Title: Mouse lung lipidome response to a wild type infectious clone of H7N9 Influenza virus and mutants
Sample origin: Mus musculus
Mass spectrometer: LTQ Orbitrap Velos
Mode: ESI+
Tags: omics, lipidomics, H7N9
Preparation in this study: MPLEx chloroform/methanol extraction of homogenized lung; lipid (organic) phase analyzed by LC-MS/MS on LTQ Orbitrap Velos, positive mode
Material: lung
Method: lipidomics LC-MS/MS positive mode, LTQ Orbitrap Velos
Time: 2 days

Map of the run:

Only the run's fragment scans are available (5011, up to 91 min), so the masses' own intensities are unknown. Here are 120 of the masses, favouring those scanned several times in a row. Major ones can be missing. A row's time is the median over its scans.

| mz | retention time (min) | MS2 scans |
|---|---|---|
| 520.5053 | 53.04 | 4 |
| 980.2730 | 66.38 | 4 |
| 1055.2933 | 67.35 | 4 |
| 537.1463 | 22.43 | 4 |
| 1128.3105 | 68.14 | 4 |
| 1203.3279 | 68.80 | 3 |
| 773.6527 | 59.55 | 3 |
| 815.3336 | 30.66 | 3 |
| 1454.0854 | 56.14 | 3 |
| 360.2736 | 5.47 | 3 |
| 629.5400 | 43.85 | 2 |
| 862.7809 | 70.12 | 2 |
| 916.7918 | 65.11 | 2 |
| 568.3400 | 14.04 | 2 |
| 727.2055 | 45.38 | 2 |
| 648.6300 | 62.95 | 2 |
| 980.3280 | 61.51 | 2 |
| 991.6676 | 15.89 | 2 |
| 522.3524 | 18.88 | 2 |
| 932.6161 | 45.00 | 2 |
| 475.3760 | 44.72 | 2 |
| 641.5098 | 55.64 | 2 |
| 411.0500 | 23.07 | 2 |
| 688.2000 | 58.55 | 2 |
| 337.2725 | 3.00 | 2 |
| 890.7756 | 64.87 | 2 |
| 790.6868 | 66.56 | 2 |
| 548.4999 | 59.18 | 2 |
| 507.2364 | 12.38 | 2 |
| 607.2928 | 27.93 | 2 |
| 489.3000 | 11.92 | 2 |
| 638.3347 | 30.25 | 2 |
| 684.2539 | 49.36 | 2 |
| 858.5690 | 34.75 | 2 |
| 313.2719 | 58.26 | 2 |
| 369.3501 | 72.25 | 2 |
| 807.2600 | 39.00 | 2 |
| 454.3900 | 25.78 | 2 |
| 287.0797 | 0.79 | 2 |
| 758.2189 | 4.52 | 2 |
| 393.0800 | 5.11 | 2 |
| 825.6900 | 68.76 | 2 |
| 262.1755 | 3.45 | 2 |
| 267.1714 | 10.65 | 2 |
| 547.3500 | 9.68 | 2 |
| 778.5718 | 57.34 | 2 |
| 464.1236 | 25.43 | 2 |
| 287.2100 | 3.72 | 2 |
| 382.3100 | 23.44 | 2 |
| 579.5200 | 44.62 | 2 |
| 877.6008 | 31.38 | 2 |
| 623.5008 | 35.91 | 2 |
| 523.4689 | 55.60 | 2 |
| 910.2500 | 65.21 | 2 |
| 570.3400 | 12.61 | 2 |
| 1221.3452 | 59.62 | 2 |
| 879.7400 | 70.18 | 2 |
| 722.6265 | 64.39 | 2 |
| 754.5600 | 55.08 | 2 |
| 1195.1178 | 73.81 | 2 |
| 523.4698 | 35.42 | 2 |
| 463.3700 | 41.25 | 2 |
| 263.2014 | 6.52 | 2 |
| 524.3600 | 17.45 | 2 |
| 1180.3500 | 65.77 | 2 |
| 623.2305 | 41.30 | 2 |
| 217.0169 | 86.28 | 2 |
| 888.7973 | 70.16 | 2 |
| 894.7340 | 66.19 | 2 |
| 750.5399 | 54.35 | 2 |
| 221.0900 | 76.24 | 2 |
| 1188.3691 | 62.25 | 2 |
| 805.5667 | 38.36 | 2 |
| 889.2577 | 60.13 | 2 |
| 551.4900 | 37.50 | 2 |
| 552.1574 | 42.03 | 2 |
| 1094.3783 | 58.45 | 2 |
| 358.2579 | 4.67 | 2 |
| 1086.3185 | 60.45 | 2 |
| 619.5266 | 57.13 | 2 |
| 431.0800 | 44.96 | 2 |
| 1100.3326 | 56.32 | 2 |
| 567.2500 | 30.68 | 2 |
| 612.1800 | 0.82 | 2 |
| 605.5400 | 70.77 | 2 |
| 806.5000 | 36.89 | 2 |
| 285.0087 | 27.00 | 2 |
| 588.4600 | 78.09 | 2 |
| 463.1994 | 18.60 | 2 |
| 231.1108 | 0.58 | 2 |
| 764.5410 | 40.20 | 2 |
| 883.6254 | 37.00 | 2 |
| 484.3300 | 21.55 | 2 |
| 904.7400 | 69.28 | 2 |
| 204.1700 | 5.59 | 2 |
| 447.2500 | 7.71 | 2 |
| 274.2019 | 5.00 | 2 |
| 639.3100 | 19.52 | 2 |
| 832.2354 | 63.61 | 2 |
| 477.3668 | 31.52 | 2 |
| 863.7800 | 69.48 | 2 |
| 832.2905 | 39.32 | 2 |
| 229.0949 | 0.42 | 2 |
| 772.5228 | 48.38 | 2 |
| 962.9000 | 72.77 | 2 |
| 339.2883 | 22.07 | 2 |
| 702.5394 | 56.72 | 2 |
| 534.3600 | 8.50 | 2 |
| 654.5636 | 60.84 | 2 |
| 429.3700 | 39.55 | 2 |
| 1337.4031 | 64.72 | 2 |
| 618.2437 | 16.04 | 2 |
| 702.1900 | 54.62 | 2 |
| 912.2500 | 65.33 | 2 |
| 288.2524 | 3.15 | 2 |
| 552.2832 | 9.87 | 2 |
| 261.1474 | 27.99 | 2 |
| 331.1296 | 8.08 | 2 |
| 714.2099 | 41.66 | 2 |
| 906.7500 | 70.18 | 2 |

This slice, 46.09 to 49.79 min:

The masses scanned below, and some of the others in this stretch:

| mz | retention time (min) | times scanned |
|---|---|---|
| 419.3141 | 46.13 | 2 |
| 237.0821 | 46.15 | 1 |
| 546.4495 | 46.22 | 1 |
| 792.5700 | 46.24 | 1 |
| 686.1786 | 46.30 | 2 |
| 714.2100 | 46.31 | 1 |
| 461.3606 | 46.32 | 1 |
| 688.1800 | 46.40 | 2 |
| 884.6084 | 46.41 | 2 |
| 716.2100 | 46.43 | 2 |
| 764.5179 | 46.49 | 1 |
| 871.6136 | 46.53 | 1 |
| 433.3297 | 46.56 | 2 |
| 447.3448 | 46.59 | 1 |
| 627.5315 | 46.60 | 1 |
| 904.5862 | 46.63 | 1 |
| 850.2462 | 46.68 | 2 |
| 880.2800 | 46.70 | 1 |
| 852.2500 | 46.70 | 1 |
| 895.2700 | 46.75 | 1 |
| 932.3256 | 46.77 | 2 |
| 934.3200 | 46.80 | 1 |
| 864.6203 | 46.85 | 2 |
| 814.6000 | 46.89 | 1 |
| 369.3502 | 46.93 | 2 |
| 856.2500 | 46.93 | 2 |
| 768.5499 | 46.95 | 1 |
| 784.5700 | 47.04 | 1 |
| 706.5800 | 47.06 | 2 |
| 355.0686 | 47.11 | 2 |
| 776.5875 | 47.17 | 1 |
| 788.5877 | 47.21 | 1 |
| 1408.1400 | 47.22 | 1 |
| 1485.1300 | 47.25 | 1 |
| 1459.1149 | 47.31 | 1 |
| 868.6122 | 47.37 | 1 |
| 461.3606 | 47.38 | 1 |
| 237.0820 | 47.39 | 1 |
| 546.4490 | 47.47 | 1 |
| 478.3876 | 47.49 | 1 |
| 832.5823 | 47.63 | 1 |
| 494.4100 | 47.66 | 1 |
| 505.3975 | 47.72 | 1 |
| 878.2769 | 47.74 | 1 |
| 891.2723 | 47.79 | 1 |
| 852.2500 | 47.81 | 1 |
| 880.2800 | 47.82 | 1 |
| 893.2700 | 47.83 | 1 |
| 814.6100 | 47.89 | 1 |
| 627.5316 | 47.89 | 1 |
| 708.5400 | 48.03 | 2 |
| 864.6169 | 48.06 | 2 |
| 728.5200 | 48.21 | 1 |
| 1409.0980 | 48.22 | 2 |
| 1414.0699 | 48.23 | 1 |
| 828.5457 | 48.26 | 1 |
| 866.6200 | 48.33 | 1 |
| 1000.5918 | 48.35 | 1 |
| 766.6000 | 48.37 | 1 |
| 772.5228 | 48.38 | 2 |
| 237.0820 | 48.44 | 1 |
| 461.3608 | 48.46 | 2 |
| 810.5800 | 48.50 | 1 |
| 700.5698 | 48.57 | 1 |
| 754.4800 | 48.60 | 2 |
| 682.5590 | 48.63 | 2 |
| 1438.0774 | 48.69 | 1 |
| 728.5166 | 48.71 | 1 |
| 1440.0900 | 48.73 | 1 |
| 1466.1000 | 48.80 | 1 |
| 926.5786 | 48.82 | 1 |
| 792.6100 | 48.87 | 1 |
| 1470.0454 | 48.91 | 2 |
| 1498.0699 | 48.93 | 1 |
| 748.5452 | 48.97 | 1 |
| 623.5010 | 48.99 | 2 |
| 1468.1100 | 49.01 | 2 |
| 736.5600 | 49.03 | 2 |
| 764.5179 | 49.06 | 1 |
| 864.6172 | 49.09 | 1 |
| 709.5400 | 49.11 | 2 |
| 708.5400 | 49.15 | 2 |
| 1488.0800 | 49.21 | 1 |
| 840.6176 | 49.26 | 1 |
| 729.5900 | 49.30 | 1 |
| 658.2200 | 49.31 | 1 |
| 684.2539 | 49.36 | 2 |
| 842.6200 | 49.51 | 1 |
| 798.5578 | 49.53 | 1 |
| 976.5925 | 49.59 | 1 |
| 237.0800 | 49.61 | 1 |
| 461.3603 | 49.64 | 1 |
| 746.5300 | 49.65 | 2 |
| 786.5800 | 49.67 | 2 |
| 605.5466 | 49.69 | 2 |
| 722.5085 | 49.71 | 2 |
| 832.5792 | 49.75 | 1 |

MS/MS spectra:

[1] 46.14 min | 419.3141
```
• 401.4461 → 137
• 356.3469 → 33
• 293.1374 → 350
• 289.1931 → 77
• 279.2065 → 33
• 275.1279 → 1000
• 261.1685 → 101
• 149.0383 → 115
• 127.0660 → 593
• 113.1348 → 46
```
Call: Composition C26H43O4+; not identified further. A better scan would help confirm this. Much of the strong signal is not assigned to this ion.

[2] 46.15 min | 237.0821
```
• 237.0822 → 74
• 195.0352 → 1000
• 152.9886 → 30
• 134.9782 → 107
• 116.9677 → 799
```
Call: Likely inorganic or metal-containing ion.

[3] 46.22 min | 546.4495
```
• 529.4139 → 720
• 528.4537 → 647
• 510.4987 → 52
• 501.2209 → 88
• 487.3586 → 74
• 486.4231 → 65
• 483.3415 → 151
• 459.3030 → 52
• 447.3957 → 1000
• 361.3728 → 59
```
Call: Ion formula probably C34H60NO4+.

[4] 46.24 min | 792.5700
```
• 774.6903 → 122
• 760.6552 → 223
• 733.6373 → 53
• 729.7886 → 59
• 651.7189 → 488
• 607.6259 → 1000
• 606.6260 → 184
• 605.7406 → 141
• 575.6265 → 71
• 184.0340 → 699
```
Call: Ion formula probably C42H83NO10P+.

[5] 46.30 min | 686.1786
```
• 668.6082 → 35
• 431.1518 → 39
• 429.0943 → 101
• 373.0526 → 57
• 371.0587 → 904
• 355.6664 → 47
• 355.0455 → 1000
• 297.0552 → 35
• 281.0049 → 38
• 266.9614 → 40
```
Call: Likely siloxane background ion. A better scan would help confirm this.

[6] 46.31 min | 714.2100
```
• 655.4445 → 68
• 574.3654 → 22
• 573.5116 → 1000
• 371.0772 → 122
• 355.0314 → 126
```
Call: Likely siloxane background ion. A better scan would help confirm this.

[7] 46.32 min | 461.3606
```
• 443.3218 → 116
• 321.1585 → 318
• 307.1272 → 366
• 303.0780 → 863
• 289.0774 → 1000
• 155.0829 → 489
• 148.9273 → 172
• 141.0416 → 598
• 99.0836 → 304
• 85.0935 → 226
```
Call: Ion formula probably C29H49O4+. This ion alone may not settle the call. Much of the strong signal is not assigned to this ion.

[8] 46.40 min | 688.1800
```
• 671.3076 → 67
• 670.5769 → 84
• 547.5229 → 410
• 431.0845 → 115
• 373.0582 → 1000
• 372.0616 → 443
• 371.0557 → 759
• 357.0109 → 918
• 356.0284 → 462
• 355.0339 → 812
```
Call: Likely siloxane background ion. A better scan would help confirm this.

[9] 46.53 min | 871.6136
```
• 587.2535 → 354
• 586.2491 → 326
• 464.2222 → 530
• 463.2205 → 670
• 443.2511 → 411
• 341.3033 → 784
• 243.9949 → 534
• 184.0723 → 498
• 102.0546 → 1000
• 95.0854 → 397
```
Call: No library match. No confident formula. Fragments with one fitting formula: 102.0546 C4H8NO2+, 95.0854 C7H11+.

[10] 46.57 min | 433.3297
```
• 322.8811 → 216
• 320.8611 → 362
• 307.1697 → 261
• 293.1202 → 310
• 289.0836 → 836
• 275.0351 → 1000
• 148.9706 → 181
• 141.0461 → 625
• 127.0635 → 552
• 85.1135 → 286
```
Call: Ion formula probably C27H45O4+. The call may need more than this one scan. Much of the strong signal is not assigned to this ion.

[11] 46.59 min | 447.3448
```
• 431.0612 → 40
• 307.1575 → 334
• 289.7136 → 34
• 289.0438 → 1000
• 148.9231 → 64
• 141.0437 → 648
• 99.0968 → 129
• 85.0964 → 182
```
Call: Ion formula probably C28H47O4+. A better scan would help confirm this. Much of the strong signal is not assigned to this ion.

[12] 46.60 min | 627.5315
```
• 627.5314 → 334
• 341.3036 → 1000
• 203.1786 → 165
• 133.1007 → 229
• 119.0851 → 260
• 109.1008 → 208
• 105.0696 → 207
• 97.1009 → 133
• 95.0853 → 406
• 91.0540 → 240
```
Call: Ion formula probably C41H71O4+.
Annotated peaks: 91.0540 C7H7+; 95.0853 C7H11+; 97.1009 C7H13+; 105.0696 C8H9+; 109.1008 C8H13+; 119.0851 C9H11+; 133.1007 C10H13+; 203.1786 C15H23+; 341.3036 C21H41O3+; 627.5314 precursor

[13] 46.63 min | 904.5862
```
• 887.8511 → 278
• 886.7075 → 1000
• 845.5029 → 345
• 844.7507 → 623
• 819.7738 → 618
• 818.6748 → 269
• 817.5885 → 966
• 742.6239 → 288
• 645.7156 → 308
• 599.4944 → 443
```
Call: Ion formula probably C47H87NO13P+. Much of the strong signal is not assigned to this ion.

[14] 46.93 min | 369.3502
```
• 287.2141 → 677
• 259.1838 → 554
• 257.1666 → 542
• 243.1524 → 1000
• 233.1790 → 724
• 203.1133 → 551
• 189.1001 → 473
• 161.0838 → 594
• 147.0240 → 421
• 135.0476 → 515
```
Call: Composition C27H45+; not identified further. A better scan would help confirm this. Much of the strong signal is not assigned to this ion.

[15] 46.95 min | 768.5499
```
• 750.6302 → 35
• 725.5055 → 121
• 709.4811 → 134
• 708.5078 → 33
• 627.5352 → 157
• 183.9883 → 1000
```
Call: Ion formula probably C43H79NO8P+.

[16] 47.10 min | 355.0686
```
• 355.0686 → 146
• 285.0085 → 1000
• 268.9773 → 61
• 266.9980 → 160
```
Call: Likely siloxane background ion.

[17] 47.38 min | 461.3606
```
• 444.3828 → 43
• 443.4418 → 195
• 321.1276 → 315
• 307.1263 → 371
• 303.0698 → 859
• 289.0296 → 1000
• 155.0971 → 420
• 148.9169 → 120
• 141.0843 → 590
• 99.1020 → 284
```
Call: Ion formula probably C29H49O4+. A better scan would help confirm this. Much of the strong signal is not assigned to this ion.

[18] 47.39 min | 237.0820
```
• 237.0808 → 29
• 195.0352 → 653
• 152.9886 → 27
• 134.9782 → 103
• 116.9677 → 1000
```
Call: Likely inorganic or metal-containing ion.

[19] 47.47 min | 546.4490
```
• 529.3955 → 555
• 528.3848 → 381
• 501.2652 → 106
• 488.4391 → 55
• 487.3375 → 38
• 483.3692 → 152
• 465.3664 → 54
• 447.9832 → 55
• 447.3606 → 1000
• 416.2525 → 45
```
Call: Ion formula probably C34H60NO4+.

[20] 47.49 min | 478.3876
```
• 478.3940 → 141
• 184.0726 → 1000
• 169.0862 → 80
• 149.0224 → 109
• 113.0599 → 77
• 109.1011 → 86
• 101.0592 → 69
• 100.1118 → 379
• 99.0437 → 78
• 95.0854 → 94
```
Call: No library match. No confident formula. Fragments with one fitting formula: 169.0862 C9H13O3+, 113.0599 C6H9O2+, 109.1011 C8H13+, 100.1118 C6H14N+, 99.0437 C5H7O2+, 95.0854 C7H11+.

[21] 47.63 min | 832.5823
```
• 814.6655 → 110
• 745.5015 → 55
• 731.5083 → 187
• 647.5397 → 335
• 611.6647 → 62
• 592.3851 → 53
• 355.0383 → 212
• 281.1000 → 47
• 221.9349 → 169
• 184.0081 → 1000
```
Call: Ion formula probably C48H83NO8P+.

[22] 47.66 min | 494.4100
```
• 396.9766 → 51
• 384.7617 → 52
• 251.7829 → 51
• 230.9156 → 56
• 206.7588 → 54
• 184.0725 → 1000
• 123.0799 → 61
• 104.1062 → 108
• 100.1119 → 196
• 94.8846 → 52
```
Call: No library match. No confident formula. Fragments with one fitting formula: 104.1062 C5H14NO+, 100.1119 C6H14N+.

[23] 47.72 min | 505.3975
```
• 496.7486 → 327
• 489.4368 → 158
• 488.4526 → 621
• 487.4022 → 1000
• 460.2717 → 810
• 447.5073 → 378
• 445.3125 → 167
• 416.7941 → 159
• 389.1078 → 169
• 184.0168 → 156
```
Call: Ion formula probably C30H53N2O4+. A better scan would help confirm this. Much of the strong signal is not assigned to this ion.

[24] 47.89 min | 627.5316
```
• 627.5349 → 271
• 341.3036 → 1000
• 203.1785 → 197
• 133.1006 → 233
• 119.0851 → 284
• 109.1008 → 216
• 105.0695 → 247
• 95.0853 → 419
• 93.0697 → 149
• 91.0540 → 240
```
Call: Ion formula probably C41H71O4+.
Annotated peaks: 91.0540 C7H7+; 93.0697 C7H9+; 95.0853 C7H11+; 105.0695 C8H9+; 109.1008 C8H13+; 119.0851 C9H11+; 133.1006 C10H13+; 203.1785 C15H23+; 341.3036 C21H41O3+; 627.5349 precursor

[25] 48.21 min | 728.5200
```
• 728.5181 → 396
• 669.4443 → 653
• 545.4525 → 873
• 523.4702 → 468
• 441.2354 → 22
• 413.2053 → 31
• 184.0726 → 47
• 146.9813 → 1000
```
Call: Likely formula C38H76NO8P ([M+Na]+, ion C38H76NNaO8P+). Likely class: Glycerophospholipids.
Annotated peaks: 146.9813 C2H5NaO4P+; 669.4443 C35H67NaO8P+ (C3H9N lost); 728.5181 precursor

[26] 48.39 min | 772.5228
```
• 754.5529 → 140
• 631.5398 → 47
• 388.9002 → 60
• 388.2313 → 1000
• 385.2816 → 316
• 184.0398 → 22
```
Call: Composition C45H75NO7P+; not identified further. A better scan would help confirm this.

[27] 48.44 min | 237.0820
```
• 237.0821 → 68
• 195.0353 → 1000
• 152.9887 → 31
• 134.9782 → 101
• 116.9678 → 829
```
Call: Likely inorganic or metal-containing ion.

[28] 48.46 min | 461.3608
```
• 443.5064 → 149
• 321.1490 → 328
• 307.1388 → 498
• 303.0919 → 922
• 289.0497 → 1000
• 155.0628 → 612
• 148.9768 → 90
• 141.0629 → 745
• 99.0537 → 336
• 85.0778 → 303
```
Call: Ion formula probably C29H49O4+. A better scan would help confirm this. Much of the strong signal is not assigned to this ion.

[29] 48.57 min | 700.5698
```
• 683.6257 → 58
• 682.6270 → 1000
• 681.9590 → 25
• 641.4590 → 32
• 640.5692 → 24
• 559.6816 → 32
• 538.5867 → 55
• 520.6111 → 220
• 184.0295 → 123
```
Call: Ion formula probably C40H78NO8+. A better scan would help confirm this. Much of the strong signal is not assigned to this ion.

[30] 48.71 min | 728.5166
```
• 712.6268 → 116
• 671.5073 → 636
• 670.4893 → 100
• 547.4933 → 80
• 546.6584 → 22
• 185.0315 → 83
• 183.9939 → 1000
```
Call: Composition C38H76NNaO8P+; not identified further. A better scan would help confirm this.

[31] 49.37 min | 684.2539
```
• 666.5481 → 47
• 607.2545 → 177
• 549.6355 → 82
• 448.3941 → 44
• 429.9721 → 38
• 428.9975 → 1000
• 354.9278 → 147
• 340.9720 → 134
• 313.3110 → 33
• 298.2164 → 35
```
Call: Likely siloxane background ion. A better scan would help confirm this.

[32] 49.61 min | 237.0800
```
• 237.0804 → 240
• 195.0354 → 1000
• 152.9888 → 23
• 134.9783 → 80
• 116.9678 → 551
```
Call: Likely inorganic or metal-containing ion.

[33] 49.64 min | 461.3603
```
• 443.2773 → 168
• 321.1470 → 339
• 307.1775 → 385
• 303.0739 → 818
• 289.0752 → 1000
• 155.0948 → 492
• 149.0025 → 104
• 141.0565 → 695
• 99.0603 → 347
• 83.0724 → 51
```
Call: Ion formula probably C29H49O4+. A better scan would help confirm this. Much of the strong signal is not assigned to this ion.

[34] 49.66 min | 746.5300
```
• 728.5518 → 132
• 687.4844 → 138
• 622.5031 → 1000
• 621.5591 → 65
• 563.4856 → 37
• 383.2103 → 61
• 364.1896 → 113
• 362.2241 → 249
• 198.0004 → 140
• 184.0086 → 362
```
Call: Likely formula C40H76NO9P ([M+H]+, ion C40H77NO9P+). Likely class: Glycerophospholipids. A better scan would help confirm this.
Annotated peaks: 364.1896 C23H26NO3+; 622.5031 C37H68NO6+; 687.4844 C37H70NO8P+•

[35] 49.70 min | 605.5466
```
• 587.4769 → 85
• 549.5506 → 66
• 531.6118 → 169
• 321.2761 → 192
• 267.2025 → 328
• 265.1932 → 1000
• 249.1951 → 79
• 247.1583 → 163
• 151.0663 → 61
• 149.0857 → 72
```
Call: Likely formula C39H74O5 ([M+H-H2O]+, ion C39H73O4+). Likely class: Glycerolipids. A better scan would help confirm this.
Annotated peaks: 265.1932 C20H25+

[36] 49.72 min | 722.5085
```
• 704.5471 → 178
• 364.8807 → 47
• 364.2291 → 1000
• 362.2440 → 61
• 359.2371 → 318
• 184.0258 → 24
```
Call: Composition C41H73NO7P+; not identified further. Likely class: Glycerophospholipids. A better scan would help confirm this.
Annotated peaks: 359.2371 C26H31O+; 362.2440 C18H37NO4P+

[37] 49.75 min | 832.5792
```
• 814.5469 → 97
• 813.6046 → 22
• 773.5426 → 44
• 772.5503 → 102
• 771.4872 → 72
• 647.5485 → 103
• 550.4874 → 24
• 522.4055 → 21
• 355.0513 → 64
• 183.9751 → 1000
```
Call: Ion formula probably C48H83NO8P+. A better scan would help confirm this.

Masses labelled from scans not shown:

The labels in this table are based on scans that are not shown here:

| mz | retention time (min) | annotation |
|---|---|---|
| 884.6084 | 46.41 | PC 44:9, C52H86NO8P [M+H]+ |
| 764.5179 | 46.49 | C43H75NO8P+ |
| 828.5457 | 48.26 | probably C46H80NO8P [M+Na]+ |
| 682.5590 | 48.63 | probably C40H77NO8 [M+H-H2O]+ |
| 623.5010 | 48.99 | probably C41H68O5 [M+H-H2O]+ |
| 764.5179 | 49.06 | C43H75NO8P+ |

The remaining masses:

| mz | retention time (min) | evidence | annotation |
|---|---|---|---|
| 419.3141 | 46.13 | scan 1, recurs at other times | probably C26H43O4+ (the spectrum may be mixed) (perhaps background, or a peak's tail) |
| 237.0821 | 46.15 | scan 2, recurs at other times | probably an inorganic or metal-containing ion (perhaps background, or a peak's tail) |
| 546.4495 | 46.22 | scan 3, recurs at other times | tentatively C34H60NO4+ (perhaps background, or a peak's tail) |
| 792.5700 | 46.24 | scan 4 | tentatively C42H83NO10P+ |
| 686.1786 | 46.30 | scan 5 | probably a siloxane background ion |
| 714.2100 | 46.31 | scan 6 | probably a siloxane background ion |
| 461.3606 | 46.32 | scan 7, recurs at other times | tentatively C29H49O4+ (the spectrum may be mixed) (perhaps background, or a peak's tail) |
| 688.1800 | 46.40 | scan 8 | probably a siloxane background ion |
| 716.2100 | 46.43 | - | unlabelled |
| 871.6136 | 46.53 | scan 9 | unlabelled |
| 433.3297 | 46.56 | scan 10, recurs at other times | tentatively C27H45O4+ (the spectrum may be mixed) (perhaps background, or a peak's tail) |
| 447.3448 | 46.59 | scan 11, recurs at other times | tentatively C28H47O4+ (the spectrum may be mixed) (perhaps background, or a peak's tail) |
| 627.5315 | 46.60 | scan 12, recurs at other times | tentatively C41H71O4+ (perhaps background, or a peak's tail) |
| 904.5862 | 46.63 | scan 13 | tentatively C47H87NO13P+ (the spectrum may be mixed) |
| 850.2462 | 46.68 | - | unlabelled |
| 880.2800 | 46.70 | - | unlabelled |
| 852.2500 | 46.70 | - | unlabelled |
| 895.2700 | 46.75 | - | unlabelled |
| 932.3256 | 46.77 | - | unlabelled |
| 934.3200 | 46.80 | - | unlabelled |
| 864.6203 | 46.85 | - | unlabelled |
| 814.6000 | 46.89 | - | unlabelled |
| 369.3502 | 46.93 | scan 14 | probably C27H45+ (the spectrum may be mixed) |
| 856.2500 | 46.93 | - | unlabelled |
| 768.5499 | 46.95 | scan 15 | tentatively C43H79NO8P+ |
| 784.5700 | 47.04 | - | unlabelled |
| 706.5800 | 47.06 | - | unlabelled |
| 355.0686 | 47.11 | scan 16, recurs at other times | probably a siloxane background ion (perhaps background, or a peak's tail) |
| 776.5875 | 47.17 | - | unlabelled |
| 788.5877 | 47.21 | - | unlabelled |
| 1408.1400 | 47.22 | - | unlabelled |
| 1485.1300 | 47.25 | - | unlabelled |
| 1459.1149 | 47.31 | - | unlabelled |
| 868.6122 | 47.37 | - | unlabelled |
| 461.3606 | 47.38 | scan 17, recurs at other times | tentatively C29H49O4+ (the spectrum may be mixed) (perhaps background, or a peak's tail) |
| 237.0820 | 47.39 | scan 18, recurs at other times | probably an inorganic or metal-containing ion (perhaps background, or a peak's tail) |
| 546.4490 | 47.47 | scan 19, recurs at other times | tentatively C34H60NO4+ (perhaps background, or a peak's tail) |
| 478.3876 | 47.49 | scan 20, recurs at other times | unlabelled (perhaps background, or a peak's tail) |
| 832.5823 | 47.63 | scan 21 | tentatively C48H83NO8P+ |
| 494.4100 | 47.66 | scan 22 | unlabelled |
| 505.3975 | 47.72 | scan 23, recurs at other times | tentatively C30H53N2O4+ (the spectrum may be mixed) (perhaps background, or a peak's tail) |
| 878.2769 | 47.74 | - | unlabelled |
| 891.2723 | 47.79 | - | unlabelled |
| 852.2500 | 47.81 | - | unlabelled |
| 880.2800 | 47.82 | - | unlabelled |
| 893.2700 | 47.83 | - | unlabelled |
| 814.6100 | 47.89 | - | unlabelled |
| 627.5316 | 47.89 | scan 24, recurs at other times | tentatively C41H71O4+ (perhaps background, or a peak's tail) |
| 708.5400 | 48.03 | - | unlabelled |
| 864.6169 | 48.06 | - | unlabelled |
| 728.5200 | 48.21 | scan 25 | probably C38H76NO8P [M+Na]+ |
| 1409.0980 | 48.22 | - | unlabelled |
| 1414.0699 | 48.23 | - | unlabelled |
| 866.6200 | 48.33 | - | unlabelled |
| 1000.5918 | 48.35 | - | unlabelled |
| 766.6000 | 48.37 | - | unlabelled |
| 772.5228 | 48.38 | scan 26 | probably C45H75NO7P+ |
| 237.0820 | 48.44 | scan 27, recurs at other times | probably an inorganic or metal-containing ion (perhaps background, or a peak's tail) |
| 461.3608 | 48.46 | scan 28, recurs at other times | tentatively C29H49O4+ (the spectrum may be mixed) (perhaps background, or a peak's tail) |
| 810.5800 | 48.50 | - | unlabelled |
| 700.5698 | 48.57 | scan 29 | tentatively C40H78NO8+ (the spectrum may be mixed) |
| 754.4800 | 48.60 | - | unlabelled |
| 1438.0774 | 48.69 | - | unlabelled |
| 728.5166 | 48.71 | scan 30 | probably C38H76NNaO8P+ |
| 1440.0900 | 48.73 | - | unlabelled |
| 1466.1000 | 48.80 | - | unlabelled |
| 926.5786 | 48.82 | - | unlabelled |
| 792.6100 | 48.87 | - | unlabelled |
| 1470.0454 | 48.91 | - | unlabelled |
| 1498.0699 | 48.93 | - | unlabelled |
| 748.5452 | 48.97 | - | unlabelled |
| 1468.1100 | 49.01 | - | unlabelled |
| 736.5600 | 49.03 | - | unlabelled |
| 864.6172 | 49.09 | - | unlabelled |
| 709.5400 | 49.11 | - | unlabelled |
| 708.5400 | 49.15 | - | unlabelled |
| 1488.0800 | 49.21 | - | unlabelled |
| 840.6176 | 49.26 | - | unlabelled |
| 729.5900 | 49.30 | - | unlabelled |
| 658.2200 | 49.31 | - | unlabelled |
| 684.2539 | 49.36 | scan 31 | probably a siloxane background ion |
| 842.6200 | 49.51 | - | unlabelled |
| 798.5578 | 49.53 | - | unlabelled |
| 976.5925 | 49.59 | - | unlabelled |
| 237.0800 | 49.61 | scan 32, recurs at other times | probably an inorganic or metal-containing ion (perhaps background, or a peak's tail) |
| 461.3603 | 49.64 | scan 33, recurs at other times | tentatively C29H49O4+ (the spectrum may be mixed) (perhaps background, or a peak's tail) |
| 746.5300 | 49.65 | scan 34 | probably C40H76NO9P [M+H]+ |
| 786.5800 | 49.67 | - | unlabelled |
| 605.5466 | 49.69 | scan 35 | probably C39H74O5 [M+H-H2O]+ |
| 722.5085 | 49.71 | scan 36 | probably C41H73NO7P+ |
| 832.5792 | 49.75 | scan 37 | tentatively C48H83NO8P+ |